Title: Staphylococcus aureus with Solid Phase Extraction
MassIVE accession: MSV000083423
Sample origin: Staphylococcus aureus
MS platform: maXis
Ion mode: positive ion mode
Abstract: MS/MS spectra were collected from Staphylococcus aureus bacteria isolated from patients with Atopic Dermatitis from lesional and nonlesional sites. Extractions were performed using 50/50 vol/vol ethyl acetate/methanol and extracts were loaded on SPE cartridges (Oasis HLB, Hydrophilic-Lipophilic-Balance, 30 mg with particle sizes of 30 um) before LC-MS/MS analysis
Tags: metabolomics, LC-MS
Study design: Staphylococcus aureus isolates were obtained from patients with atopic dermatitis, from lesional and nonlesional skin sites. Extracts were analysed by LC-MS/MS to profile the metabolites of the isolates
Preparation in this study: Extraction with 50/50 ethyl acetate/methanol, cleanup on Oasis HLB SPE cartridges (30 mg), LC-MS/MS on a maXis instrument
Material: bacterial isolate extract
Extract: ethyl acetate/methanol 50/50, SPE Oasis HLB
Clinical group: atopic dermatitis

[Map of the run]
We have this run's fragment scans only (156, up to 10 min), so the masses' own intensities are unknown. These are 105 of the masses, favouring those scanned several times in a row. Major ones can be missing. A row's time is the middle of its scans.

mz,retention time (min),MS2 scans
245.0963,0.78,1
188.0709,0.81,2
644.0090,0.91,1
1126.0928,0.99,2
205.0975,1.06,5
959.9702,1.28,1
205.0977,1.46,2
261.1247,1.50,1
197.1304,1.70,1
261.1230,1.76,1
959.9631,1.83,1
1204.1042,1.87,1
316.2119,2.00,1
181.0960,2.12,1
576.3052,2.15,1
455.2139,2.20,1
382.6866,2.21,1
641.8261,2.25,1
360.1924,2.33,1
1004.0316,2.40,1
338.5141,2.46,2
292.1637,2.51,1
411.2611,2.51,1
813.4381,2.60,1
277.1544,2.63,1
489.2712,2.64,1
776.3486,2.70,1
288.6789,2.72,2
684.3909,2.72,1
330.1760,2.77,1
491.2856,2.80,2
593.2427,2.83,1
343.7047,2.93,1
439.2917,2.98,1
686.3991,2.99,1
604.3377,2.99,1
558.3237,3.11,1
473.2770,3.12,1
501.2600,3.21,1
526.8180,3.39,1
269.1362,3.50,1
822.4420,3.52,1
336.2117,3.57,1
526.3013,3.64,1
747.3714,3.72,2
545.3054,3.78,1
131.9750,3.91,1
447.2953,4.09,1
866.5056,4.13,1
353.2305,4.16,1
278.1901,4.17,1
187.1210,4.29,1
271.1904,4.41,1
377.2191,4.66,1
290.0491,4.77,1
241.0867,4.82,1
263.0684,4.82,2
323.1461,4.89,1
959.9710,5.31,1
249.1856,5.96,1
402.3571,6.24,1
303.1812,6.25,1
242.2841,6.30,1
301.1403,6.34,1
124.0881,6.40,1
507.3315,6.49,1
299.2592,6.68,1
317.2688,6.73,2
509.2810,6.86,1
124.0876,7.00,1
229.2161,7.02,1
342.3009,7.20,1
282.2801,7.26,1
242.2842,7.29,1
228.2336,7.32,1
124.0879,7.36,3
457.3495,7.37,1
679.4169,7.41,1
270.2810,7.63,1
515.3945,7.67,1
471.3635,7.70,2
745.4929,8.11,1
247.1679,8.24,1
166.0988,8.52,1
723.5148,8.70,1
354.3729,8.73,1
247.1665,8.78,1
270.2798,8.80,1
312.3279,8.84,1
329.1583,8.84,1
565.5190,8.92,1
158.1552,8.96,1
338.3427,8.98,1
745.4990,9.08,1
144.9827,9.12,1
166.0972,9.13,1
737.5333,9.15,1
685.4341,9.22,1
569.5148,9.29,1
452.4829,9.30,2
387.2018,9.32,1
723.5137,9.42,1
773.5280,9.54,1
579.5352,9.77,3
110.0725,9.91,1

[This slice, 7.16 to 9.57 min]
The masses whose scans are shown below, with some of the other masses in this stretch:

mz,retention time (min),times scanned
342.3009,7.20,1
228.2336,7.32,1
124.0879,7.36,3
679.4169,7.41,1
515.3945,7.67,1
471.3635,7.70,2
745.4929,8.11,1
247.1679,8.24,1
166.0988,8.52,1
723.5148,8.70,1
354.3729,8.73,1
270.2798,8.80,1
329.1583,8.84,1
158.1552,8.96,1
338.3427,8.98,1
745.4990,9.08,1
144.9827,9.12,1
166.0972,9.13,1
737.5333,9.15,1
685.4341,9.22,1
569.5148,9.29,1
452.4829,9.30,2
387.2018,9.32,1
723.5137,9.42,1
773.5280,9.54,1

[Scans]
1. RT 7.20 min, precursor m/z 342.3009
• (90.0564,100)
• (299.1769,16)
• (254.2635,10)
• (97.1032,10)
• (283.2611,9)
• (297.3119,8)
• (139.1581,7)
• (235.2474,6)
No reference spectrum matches. Tentative formulas, best first: C20H40NO3+, score 0.43. Fragments with one fitting formula: 90.0564 C3H8NO2+.

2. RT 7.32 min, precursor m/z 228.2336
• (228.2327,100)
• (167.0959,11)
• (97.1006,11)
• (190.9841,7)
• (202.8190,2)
Ion formula probably C14H30NO+. This scan alone may not settle the call.

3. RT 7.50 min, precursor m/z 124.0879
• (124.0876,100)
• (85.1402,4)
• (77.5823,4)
Ion formula probably C6H10N3+. This scan alone may not settle the call.

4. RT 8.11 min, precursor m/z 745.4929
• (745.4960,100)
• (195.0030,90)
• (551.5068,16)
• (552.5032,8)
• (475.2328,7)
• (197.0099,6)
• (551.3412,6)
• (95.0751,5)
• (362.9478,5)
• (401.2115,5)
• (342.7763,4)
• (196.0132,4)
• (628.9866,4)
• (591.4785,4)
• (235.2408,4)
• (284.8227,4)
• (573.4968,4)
Likely formula C38H75O10P ([M+Na]+, ion C38H75NaO10P+). Estimated probability 0.77.
Peaks: 551.5068 = C35H67O4+; 573.4968 = C34H70O4P+; 745.4960 = C38H75NaO10P+ precursor

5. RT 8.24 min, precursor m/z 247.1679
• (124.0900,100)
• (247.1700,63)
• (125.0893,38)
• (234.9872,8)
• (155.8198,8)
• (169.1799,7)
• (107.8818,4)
Ion formula probably C16H23O2+. This scan alone may not settle the call. Some main peaks are unassigned, so the spectrum may be mixed.

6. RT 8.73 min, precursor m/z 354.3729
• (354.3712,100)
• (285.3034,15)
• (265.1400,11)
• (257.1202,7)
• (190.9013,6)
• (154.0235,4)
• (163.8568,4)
Ion formula probably C23H48NO+. This scan alone may not settle the call.

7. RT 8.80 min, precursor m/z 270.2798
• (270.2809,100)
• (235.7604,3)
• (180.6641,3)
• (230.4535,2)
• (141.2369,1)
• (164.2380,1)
Ion formula probably C17H36NO+. May be an in-source fragment.

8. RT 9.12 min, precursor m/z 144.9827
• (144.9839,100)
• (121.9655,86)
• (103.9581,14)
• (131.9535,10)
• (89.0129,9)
Ion formula C5H2N2NaS+; adduct and structure open. Some main peaks are unassigned, so the spectrum may be mixed.

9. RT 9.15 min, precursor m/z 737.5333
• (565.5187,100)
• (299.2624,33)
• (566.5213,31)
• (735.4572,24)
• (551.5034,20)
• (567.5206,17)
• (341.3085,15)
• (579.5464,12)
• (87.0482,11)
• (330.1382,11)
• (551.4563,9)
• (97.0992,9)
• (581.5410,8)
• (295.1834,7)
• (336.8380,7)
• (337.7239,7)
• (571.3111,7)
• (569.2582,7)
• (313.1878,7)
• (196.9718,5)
Likely formula C39H77O10P ([M+H]+, ion C39H78O10P+).

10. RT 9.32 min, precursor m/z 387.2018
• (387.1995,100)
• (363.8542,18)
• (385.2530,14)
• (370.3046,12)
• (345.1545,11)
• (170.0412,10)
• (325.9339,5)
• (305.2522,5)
Ion formula probably C20H27N4O4+.

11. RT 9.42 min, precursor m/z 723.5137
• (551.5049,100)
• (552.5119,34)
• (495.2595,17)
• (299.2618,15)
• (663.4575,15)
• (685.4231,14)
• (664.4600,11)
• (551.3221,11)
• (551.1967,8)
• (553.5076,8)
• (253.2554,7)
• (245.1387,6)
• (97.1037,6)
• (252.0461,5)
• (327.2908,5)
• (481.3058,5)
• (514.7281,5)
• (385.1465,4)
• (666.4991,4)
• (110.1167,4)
Likely formula C38H75O10P ([M+H]+, ion C38H76O10P+). Estimated probability 0.88.
Peaks: 245.1387 = C12H21O5+; 327.2908 = C20H39O3+; 551.5049 = C35H67O4+; 663.4575 = C35H68O9P+

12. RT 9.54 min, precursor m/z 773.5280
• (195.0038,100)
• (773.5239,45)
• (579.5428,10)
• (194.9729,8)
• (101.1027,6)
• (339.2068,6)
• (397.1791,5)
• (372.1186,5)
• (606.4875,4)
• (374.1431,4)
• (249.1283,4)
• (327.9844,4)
Likely formula C40H79O10P ([M+Na]+, ion C40H79NaO10P+). Estimated probability 0.74. Class: Glycerophospholipids.
Peaks: 249.1283 = C18H17O+; 773.5239 = C40H79NaO10P+ precursor

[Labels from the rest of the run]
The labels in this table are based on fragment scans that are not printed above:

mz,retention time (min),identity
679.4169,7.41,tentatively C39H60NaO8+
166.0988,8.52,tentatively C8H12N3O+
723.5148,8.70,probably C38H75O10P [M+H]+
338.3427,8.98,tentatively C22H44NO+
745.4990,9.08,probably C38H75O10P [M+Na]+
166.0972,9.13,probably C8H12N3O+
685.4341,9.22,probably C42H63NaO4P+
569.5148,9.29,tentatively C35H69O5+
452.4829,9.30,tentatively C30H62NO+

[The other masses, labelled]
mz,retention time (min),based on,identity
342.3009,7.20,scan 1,unassigned
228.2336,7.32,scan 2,tentatively C14H30NO+
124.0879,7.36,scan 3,tentatively C6H10N3+
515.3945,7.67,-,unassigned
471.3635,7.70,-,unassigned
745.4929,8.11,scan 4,probably C38H75O10P [M+Na]+
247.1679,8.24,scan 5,tentatively C16H23O2+ (the spectrum may be mixed)
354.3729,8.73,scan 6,tentatively C23H48NO+
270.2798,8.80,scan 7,tentatively C17H36NO+
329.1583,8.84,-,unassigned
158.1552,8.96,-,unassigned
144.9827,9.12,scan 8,probably C5H2N2NaS+ (the spectrum may be mixed)
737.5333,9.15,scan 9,probably C39H77O10P [M+H]+
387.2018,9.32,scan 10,tentatively C20H27N4O4+
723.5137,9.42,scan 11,probably C38H75O10P [M+H]+
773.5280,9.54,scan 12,probably C40H79O10P [M+Na]+